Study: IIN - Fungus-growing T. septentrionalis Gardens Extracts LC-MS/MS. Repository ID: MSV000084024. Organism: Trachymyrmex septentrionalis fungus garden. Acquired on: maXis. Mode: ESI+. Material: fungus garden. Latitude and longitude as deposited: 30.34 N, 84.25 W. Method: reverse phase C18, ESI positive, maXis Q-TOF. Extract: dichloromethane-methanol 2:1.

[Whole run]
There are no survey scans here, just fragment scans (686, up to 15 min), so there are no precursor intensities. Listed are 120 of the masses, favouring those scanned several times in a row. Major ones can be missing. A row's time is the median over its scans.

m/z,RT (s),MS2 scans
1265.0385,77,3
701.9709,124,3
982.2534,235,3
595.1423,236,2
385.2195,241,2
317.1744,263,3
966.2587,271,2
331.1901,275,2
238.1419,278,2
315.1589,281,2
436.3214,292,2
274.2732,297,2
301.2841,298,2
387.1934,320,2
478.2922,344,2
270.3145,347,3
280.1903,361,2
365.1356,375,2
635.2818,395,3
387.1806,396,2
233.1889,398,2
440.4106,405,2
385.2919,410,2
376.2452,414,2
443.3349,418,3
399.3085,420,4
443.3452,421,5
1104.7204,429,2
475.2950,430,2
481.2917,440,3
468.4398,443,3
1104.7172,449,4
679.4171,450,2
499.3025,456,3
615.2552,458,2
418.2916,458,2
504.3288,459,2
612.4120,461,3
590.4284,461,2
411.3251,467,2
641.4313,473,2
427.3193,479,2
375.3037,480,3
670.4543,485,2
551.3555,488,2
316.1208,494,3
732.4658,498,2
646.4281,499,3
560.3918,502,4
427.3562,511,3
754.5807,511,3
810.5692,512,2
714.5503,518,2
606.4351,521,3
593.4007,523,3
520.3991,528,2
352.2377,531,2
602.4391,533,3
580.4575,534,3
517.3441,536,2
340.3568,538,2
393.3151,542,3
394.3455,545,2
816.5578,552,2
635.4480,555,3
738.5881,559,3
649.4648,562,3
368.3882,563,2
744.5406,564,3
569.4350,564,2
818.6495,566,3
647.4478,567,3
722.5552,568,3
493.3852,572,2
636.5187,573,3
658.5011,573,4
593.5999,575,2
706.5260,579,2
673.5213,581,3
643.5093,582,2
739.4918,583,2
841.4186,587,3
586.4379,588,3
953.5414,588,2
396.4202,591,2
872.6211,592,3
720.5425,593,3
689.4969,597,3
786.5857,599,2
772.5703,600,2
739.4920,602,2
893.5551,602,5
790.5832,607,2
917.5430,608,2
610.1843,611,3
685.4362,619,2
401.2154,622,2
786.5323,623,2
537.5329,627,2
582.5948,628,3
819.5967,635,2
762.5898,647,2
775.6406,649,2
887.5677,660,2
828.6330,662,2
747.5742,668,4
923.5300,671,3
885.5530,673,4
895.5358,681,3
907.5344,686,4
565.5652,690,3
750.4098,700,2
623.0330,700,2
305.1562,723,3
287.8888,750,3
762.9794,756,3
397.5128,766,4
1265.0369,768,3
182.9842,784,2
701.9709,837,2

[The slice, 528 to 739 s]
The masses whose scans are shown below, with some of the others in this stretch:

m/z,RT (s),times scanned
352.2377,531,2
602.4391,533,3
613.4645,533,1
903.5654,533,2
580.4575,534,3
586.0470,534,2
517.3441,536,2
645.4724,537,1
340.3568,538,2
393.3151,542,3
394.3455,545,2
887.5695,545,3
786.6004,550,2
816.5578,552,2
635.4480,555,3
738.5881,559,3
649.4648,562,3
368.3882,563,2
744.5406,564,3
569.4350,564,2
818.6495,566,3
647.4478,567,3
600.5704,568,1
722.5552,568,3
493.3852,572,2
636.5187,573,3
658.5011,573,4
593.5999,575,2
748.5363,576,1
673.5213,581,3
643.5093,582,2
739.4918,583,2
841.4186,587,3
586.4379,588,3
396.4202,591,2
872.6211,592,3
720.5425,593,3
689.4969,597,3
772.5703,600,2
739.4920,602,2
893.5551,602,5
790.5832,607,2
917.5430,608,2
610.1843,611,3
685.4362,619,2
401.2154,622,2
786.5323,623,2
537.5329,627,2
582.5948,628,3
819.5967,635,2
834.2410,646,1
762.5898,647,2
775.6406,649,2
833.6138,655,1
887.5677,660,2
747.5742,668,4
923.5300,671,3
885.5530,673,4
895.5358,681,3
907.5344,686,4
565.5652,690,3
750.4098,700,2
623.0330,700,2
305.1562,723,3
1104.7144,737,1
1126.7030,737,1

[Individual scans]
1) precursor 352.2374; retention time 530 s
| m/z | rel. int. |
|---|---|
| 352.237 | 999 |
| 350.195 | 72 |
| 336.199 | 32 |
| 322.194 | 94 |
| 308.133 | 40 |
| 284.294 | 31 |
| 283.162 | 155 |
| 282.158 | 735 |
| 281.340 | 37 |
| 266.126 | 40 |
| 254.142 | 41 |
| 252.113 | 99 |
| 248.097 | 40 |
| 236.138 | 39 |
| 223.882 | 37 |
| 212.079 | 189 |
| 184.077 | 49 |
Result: Tentatively CCC(C)(C)c1cc(-n2nc3ccccc3n2)c(O)c(C(C)(C)CC)c1 or a related isomer (C22H29N3O, [M+H]+). Class: Azoles. This scan alone may not settle the call.
Assigned peaks: 352.237 C22H30N3O+ (precursor); 282.158 C17H20N3O+; 252.113 C15H14N3O+; 184.077 C12H10NO+
Candidates for C22H29N3O [M+H]+, with the chance of each: CCC(C)(C)c1cc(-n2nc3ccccc3n2)c(O)c(C(C)(C)CC)c1: 30%; other: 70%

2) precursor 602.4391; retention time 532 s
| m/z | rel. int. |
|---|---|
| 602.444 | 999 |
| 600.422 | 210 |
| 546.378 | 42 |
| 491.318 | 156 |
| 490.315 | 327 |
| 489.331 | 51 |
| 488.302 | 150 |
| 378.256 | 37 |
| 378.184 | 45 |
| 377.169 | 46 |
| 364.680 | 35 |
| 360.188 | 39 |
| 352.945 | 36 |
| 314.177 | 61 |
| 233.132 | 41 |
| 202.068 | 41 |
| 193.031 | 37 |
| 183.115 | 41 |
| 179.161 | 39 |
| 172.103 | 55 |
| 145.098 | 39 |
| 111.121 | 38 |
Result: Ion formula probably C34H61NNaO6+.
Assigned peaks: 602.444 C34H61NNaO6+ (precursor); 546.378 C30H53NNaO6+; 490.315 C26H45NNaO6+; 488.302 C26H43NNaO6+; 314.177 C19H24NO3+; 202.068 C6H13NNaO5+

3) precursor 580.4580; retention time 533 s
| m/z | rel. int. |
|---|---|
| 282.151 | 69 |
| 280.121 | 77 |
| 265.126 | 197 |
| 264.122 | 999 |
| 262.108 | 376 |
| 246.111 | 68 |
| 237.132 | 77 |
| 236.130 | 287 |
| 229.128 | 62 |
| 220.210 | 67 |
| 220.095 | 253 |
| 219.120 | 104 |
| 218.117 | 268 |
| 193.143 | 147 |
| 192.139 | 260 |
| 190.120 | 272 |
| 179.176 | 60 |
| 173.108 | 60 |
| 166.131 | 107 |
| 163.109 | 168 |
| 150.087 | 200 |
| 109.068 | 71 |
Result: Ion formula probably C34H62NO6+. This ion alone may not settle the call.
Assigned peaks: 282.151 C18H20NO2+; 264.122 C14H18NO4+; 262.108 C14H16NO4+; 246.111 C14H16NO3+; 236.130 C13H18NO3+; 220.095 C12H14NO3+; 218.117 C13H16NO2+; 193.143 C9H21O4+; 192.139 C12H18NO+

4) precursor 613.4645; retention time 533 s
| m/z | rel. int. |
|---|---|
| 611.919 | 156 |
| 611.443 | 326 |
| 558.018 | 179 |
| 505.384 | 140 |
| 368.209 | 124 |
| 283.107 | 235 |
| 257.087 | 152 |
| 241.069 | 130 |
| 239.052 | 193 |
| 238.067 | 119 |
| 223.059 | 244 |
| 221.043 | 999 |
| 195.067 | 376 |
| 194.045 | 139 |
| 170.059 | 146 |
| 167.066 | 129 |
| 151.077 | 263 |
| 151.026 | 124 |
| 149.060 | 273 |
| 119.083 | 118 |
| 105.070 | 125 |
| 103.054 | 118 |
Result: Low-mass fragments fit 105.070 C8H9+, 103.054 C8H7+. No confident formula. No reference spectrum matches.

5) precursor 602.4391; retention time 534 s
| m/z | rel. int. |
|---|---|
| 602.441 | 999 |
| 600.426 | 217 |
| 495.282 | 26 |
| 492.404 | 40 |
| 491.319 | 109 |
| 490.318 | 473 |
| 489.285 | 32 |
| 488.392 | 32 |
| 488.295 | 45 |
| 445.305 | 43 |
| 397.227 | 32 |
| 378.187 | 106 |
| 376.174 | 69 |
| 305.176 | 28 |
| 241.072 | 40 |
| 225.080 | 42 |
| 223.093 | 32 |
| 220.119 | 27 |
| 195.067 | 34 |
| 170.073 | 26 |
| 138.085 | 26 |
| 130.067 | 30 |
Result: Ion formula probably C34H61NNaO6+.

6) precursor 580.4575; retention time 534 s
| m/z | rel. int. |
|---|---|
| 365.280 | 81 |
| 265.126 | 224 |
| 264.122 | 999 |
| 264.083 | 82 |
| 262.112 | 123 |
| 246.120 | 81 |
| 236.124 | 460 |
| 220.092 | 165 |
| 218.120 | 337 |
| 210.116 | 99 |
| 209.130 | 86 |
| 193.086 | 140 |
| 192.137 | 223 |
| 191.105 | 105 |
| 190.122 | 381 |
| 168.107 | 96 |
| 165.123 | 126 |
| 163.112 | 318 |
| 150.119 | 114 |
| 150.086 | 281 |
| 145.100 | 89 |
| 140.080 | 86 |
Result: Ion formula probably C34H62NO6+. This ion alone may not settle the call.
Assigned peaks: 264.122 C14H18NO4+; 193.086 C11H13O3+; 192.137 C12H18NO+; 191.105 C12H15O2+; 190.122 C12H16NO+; 163.112 C11H15O+; 145.100 C11H13+

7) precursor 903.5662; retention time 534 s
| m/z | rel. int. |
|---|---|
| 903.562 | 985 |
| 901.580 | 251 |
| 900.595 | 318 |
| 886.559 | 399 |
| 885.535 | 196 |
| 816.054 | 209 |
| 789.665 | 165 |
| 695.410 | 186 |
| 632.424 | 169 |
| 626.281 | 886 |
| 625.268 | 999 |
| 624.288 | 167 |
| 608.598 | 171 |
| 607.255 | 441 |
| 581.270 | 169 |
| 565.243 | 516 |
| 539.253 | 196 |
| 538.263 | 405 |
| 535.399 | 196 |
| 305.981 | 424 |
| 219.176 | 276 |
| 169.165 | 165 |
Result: Ion formula probably C55H75N4O7+. This scan alone may not settle the call.
Assigned peaks: 903.562 C55H75N4O7+ (precursor); 626.281 C36H40N3O7+; 625.268 C35H37N4O7+; 607.255 C35H35N4O6+; 581.270 C34H37N4O5+; 565.243 C33H33N4O5+; 219.176 C15H23O+
Candidates for C55H74N4O7 [M+H]+, with the chance of each: C=Cc1c(C)c2cc3nc(c4c5nc(cc6[nH]c(cc1[nH]2)c(C)c6CC)C(C)=C5C(=O)OC4(O)C(=O)OC)C(CCC(=O)OCC=C(C)CCCC(C)CCCC(C)CCCC(C)C)C3C: 11%; C=Cc1c(C)c2cc3nc(c4c5nc(cc6[nH]c(cc1[nH]2)c(C)c6CC)C(C)=C5C1(O)OOC41C(=O)OC)C(CCC(=O)OCC=C(C)CCCC(C)CCCC(C)CCCC(C)C)C3C: 4%; other: 85%

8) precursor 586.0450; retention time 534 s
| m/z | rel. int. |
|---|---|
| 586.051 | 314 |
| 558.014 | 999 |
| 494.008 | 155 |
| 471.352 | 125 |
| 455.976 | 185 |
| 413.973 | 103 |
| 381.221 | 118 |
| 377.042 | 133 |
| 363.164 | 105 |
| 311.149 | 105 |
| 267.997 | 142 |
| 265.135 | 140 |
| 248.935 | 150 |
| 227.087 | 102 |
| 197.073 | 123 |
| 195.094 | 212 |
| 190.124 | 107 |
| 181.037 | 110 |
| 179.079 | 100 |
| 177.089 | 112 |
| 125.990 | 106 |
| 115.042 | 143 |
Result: Precursor loses C2H4 to 558.014. Ranked ion formulas (unconfirmed): C15H23N3NaO16P2+ 0.20. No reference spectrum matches.

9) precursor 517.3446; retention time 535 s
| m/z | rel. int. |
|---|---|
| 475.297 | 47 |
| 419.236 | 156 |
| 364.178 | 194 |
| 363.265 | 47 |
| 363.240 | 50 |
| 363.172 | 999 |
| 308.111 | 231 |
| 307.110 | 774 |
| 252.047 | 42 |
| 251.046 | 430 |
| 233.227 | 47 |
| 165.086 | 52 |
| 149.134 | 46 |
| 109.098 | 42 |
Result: Ion C31H50O4P+, likely [M+H]+ of C31H49O4P; structure open. Class: Organic phosphoric acids and derivatives.
Assigned peaks: 475.297 C28H44O4P+; 419.236 C24H36O4P+; 363.265 C19H40O4P+; 363.172 C20H28O4P+; 307.110 C16H20O4P+; 251.046 C12H12O4P+; 233.227 C17H29+
Candidates for C31H49O4P [M+H]+, with the chance of each: CC(C)OP(=O)(Oc1ccc(C(C)(C)C)cc1C(C)(C)C)Oc1ccc(C(C)(C)C)cc1C(C)(C)C (in silico): 14%; CCCOP(=O)(Oc1ccc(C(C)(C)C)cc1C(C)(C)C)Oc1ccc(C(C)(C)C)cc1C(C)(C)C (in silico): 6%; other: 80%

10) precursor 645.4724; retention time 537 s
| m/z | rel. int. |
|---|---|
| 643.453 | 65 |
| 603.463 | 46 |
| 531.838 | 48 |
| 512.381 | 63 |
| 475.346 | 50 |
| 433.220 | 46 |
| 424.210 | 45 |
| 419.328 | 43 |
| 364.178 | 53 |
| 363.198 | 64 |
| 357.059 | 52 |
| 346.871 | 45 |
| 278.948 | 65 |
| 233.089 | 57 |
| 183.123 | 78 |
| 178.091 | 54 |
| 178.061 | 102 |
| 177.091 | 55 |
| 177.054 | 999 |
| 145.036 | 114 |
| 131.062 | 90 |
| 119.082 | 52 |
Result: Ion formula probably C39H65O7+.
Assigned peaks: 603.463 C37H63O6+; 475.346 C29H47O5+; 433.220 C24H33O7+; 177.091 C11H13O2+; 177.054 C10H9O3+

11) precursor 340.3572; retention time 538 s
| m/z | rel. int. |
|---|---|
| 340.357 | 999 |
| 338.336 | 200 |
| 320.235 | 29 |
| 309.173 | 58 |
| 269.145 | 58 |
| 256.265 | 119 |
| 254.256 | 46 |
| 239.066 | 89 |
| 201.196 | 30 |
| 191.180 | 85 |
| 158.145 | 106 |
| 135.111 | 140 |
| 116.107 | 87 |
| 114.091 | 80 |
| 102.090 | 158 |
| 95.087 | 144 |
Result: Ion formula probably C22H46NO+. This scan alone may not settle the call.

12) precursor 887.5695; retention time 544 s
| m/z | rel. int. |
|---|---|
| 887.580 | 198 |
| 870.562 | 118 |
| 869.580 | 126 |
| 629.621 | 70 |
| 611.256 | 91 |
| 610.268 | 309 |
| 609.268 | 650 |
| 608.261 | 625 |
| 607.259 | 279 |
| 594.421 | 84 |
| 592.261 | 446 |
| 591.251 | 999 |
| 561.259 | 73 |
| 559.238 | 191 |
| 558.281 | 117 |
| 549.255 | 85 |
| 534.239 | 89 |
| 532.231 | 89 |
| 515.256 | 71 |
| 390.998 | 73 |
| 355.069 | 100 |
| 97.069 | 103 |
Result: Ion formula probably C55H75N4O6+. Class: Tetrapyrroles and derivatives.
Assigned peaks: 609.268 C35H37N4O6+; 607.259 C35H35N4O6+; 591.251 C36H35N2O6+; 561.259 C37H37O5+; 559.238 C34H31N4O4+; 558.281 C34H40NO6+; 534.239 C33H32N3O4+
Candidates for C55H74N4O6 [M+H]+, with the chance of each: Bacteriochlorophyll B, CC=C1c2cc3[nH]c4c(c3C)C(=O)C(C(=O)OC)c4c3nc(cc4[nH]c(cc(n2)C1C)c(C(C)=O)c4C)C(C)C3CCC(=O)OCC=C(C)CCCC(C)CCCC(C)CCCC(C)C: 19%; C=Cc1c2[nH]c(c1C)C=C1NC(=C3c4[nH]c(c(C)c4C(=O)C3C(=O)OC)C=c3[nH]c(c(C=O)c3CC)=C2)C(CCC(=O)OCC=C(C)CCCC(C)CCCC(C)CCCC(C)C)C1C: 5%; C=Cc1c(C)c2[nH]c1=CC1=C(C=O)C(CC)C(=Cc3[nH]c4c(c3C)C(=O)C(C(=O)OC)C4=C3N=C(C=2)C(C)C3CCC(=O)OCC=C(C)CCCC(C)CCCC(C)CCCC(C)C)N1: 3%; C=Cc1c(=CO)c2cc3nc(c4c5nc(cc6[nH]c(cc1[nH]2)c(C)c6CC)=C(C)C5=C(O)C4C(=O)OC)C(CCC(=O)OCC=C(C)CCCC(C)CCCC(C)CCCC(C)C)C3C: 3%; other: 70%

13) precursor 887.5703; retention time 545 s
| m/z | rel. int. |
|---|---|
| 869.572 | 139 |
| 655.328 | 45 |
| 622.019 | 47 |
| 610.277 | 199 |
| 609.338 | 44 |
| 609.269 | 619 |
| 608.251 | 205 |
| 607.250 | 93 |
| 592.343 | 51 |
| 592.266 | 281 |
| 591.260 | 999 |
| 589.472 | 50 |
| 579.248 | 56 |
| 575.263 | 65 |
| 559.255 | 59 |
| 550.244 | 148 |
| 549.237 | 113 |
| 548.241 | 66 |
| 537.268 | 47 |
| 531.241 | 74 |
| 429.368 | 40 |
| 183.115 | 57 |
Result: Ion formula probably C55H75N4O6+.
Assigned peaks: 609.269 C35H37N4O6+; 607.250 C35H35N4O6+; 591.260 C35H35N4O5+; 579.248 C35H35N2O6+; 575.263 C35H35N4O4+; 549.237 C34H33N2O5+; 548.241 C35H34NO5+; 537.268 C29H37N4O6+; 531.241 C33H31N4O3+; 429.368 C24H49N2O4+
Candidates for C55H74N4O6 [M+H]+, with the chance of each: Bacteriochlorophyll B, CC=C1c2cc3[nH]c4c(c3C)C(=O)C(C(=O)OC)c4c3nc(cc4[nH]c(cc(n2)C1C)c(C(C)=O)c4C)C(C)C3CCC(=O)OCC=C(C)CCCC(C)CCCC(C)CCCC(C)C: 20%; other: 80%

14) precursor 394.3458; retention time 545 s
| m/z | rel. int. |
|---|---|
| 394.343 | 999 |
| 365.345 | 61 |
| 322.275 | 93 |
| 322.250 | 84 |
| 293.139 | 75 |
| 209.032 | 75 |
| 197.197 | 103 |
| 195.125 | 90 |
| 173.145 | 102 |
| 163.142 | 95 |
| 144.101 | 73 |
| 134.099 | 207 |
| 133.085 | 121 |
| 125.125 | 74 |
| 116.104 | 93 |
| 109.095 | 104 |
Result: Ion formula probably C28H44N+.

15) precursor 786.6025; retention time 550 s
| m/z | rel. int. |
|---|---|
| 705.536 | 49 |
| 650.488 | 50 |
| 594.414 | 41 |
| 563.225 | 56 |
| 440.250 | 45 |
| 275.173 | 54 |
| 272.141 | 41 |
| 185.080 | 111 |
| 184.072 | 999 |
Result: Lipid: PC 36:2 (C44H84NO8P, [M+H]+).
Assigned peaks: 594.414 C30H61NO8P+; 185.080 C9H13O4+; 184.072 C5H15NO4P+

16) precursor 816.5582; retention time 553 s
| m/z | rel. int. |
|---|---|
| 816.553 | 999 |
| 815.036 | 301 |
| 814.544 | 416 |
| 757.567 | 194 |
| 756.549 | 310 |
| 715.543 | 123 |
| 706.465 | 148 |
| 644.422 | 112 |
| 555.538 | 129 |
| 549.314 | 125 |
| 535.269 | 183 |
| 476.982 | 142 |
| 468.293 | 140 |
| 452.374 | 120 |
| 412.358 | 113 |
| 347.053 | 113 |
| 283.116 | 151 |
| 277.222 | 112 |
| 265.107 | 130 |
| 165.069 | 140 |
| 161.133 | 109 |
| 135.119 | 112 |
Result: Low-mass fragments fit 161.133 C12H17+. No confident formula. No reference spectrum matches.

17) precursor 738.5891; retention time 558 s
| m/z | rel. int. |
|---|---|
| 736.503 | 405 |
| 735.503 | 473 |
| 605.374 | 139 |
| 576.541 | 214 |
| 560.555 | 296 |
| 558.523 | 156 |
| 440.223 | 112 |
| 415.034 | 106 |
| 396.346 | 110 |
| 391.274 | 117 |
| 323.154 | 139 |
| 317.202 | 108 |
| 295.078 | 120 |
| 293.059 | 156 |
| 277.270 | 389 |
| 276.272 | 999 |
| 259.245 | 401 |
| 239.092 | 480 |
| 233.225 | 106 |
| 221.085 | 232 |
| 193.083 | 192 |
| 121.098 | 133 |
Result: The ion is C43H80NO8+. This scan alone may not settle the call. Some main peaks are unassigned, so the spectrum may be mixed.

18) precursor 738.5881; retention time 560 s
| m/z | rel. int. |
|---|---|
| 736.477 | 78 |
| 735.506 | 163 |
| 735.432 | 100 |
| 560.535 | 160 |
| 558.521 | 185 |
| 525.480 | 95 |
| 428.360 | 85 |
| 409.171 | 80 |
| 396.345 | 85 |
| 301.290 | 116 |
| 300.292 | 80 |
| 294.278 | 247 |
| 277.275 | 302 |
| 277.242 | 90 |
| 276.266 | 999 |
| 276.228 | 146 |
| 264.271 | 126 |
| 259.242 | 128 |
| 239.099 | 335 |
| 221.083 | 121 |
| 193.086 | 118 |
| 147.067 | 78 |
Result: Ion C43H80NO8+, likely [M+H]+ of C43H79NO8; structure open. Class: Sphingolipids.
Assigned peaks: 560.535 C37H70NO2+; 396.345 C24H46NO3+; 301.290 C22H37+; 294.278 C19H36NO+; 276.266 C19H34N+; 259.242 C19H31+; 193.086 C11H13O3+

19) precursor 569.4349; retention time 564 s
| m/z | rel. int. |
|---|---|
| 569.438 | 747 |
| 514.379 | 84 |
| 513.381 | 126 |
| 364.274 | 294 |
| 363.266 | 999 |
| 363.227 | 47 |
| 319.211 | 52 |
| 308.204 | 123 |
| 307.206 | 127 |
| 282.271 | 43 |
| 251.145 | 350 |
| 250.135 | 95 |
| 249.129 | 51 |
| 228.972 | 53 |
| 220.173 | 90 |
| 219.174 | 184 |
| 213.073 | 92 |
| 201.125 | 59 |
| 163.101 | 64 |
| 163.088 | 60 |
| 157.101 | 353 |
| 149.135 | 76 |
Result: Low-mass fragments fit 157.101 C12H13+. No confident formula. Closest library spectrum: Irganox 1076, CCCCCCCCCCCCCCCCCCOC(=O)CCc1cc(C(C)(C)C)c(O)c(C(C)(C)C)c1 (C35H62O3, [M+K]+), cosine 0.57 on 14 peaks; too weak to name it.

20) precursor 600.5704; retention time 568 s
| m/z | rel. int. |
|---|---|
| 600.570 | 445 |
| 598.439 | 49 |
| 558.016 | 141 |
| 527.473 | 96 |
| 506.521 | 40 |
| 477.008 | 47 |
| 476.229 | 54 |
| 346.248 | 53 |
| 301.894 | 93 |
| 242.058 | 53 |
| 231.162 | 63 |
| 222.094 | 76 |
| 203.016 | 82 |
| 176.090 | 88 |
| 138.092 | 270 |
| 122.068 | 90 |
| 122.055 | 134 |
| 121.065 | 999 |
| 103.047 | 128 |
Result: Tentatively N-[2-(4-hydroxyphenyl)ethyl]dotriacontanamide, CCCCCCCCCCCCCCCCCCCCCCCCCCCCCCCC(=O)NCCc1ccc(O)cc1 or a related isomer (C40H73NO2, [M+H]+). Class: Phenols.
Assigned peaks: 600.570 C40H74NO2+ (precursor); 138.092 C8H12NO+; 121.065 C8H9O+

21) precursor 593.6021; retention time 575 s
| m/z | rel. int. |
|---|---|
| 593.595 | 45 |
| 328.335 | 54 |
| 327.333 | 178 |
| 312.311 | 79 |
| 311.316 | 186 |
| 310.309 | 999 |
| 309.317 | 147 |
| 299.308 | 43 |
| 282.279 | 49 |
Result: Ion formula probably C38H77N2O2+. This scan alone may not settle the call.
Assigned peaks: 593.595 C38H77N2O2+ (precursor); 310.309 C20H40NO+; 309.317 C21H41O+; 299.308 C18H39N2O+; 282.279 C18H36NO+
Candidates for C38H76N2O2 [M+H]+, with the chance of each: CCCCCCCCCCCCCCCCCC(=O)NCCNC(=O)CCCCCCCCCCCCCCCCC: 21%; CC(C)CCCCCCCCCCCCCCC(=O)NCCNC(=O)CCCCCCCCCCCCCCC(C)C: 7%; other: 72%

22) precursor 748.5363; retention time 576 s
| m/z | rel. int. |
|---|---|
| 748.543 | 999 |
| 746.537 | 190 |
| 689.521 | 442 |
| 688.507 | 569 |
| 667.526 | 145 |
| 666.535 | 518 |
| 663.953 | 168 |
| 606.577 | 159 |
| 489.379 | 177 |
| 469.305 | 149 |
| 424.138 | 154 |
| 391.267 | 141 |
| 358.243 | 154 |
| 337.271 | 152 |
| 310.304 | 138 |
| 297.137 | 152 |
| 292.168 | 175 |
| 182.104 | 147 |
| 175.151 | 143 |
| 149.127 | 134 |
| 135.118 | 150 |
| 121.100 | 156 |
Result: Low-mass fragments fit 149.127 C6H17N2O2+, 135.118 C10H15+. No confident formula. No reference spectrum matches.

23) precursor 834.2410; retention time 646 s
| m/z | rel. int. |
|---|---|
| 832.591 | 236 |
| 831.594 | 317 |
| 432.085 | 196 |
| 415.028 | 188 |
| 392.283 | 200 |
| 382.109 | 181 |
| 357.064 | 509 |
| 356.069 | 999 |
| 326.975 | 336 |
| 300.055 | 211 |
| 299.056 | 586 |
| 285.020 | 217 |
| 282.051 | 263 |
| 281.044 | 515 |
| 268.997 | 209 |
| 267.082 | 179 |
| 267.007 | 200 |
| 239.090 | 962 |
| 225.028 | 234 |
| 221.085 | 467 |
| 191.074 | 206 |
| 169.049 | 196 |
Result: Ion formula probably C38H44NO20+.
Assigned peaks: 415.028 C19H11O11+; 382.109 C24H16NO4+; 300.055 C8H14NO11+; 299.056 C16H11O6+; 281.044 C16H9O5+; 267.082 C20H11O+; 239.090 C12H15O5+; 169.049 C8H9O4+

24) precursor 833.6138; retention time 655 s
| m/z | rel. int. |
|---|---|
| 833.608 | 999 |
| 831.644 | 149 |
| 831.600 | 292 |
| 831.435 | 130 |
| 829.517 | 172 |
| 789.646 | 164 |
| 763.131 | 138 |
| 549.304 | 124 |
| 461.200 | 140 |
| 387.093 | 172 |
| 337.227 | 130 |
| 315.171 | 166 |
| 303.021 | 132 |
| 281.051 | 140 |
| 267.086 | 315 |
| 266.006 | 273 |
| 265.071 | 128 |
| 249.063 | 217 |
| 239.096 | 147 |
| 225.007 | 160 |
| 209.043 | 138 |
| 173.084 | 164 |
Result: No confident formula. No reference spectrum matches.

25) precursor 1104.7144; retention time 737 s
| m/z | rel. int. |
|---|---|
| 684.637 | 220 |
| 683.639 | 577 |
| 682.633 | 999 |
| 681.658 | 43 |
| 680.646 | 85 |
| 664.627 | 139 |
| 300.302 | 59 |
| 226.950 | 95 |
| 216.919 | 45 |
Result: Tentatively MIPC-D (C24), CCCCCCCCCCCCCCCCCCCCCC(O)C(O)C(=O)NC(COP(=O)(O)OC1C(O)C(O)C(O)C(O)C1OC1OC(CO)C(O)C(O)C1O)C(O)C(O)CCCCCCCCCCCCCC or a related isomer (C54H106NO19P, [M+H]+).
Assigned peaks: 682.633 C42H84NO5+
Candidates for C54H106NO19P [M+H]+, with the chance of each: MIPC-D (C24), CCCCCCCCCCCCCCCCCCCCCC(O)C(O)C(=O)NC(COP(=O)(O)OC1C(O)C(O)C(O)C(O)C1OC1OC(CO)C(O)C(O)C1O)C(O)C(O)CCCCCCCCCCCCCC: 20%; other: 80%

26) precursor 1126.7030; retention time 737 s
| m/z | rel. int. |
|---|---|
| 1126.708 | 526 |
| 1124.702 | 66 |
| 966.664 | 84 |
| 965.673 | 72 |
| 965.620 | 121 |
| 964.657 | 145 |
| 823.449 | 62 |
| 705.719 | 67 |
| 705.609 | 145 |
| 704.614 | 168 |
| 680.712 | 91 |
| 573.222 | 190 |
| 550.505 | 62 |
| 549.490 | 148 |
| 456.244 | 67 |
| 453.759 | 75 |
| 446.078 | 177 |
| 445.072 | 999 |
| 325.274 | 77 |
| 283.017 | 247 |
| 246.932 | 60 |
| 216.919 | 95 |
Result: Appears at about the same time as scan 25, and together they fit one molecule, C54H106NO19P, as [M+H]+ there and [M+Na]+ here. Tentatively MIPC-D (C24), CCCCCCCCCCCCCCCCCCCCCC(O)C(O)C(=O)NC(COP(=O)(O)OC1C(O)C(O)C(O)C(O)C1OC1OC(CO)C(O)C(O)C1O)C(O)C(O)CCCCCCCCCCCCCC or a related isomer (C54H106NO19P, [M+Na]+). This ion alone may not settle the call.
Assigned peaks: 325.274 C20H37O3+

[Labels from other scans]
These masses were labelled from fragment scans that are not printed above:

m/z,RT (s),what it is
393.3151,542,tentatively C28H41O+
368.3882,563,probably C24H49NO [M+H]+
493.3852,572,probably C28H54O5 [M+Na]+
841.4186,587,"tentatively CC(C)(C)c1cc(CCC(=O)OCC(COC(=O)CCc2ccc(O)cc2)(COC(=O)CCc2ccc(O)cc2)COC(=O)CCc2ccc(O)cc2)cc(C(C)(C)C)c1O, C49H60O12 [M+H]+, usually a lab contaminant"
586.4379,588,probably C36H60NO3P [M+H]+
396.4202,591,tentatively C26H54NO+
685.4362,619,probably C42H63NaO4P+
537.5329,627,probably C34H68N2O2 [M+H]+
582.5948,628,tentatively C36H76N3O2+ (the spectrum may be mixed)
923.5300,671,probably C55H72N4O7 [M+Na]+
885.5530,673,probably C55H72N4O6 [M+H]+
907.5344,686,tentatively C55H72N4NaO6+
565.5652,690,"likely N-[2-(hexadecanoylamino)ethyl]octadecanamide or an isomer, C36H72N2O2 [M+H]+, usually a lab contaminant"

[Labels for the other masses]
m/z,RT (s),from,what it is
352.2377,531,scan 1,"tentatively CCC(C)(C)c1cc(-n2nc3ccccc3n2)c(O)c(C(C)(C)CC)c1 or an isomer, C22H29N3O [M+H]+, usually a lab contaminant"
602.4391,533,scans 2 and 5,tentatively C34H61NNaO6+
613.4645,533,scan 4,unknown
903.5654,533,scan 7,tentatively C55H75N4O7+
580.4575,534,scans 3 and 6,tentatively C34H62NO6+
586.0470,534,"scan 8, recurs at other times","unknown (perhaps background, or a peak's tail)"
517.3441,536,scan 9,probably C31H49O4P [M+H]+
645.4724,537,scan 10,tentatively C39H65O7+
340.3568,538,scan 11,tentatively C22H46NO+
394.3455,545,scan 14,tentatively C28H44N+
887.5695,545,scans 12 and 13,tentatively C55H75N4O6+
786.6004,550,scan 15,"PC 36:2, C44H84NO8P [M+H]+"
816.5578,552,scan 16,unknown
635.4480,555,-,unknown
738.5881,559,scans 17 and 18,probably C43H79NO8 [M+H]+
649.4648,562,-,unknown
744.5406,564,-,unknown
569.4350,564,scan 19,unknown
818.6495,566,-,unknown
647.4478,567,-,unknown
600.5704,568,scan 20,"tentatively N-[2-(4-hydroxyphenyl)ethyl]dotriacontanamide or an isomer, C40H73NO2 [M+H]+"
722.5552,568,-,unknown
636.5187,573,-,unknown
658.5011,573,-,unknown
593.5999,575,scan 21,tentatively C38H77N2O2+
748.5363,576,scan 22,unknown
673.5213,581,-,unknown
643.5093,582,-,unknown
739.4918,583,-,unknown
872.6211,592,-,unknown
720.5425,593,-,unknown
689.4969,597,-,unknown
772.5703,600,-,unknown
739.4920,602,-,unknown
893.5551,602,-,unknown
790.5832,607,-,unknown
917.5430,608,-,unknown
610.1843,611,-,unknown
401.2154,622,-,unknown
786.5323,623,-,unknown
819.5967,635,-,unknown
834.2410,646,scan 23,tentatively C38H44NO20+
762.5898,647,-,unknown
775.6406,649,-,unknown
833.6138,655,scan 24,unknown
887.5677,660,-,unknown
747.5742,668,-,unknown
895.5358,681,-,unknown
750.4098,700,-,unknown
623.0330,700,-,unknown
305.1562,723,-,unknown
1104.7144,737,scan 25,"tentatively MIPC-D (C24) or an isomer, C54H106NO19P [M+H]+"
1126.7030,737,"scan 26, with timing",probably [M+Na]+ of the molecule that gives 1104.7144 (tentatively MIPC-D (C24) or an isomer)

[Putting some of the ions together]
- At 737 s, 2 masses probably come from one molecule, tentatively MIPC-D (C24) or an isomer (C54H106NO19P): 1104.7144 [M+H]+ and 1126.7030 [M+Na]+.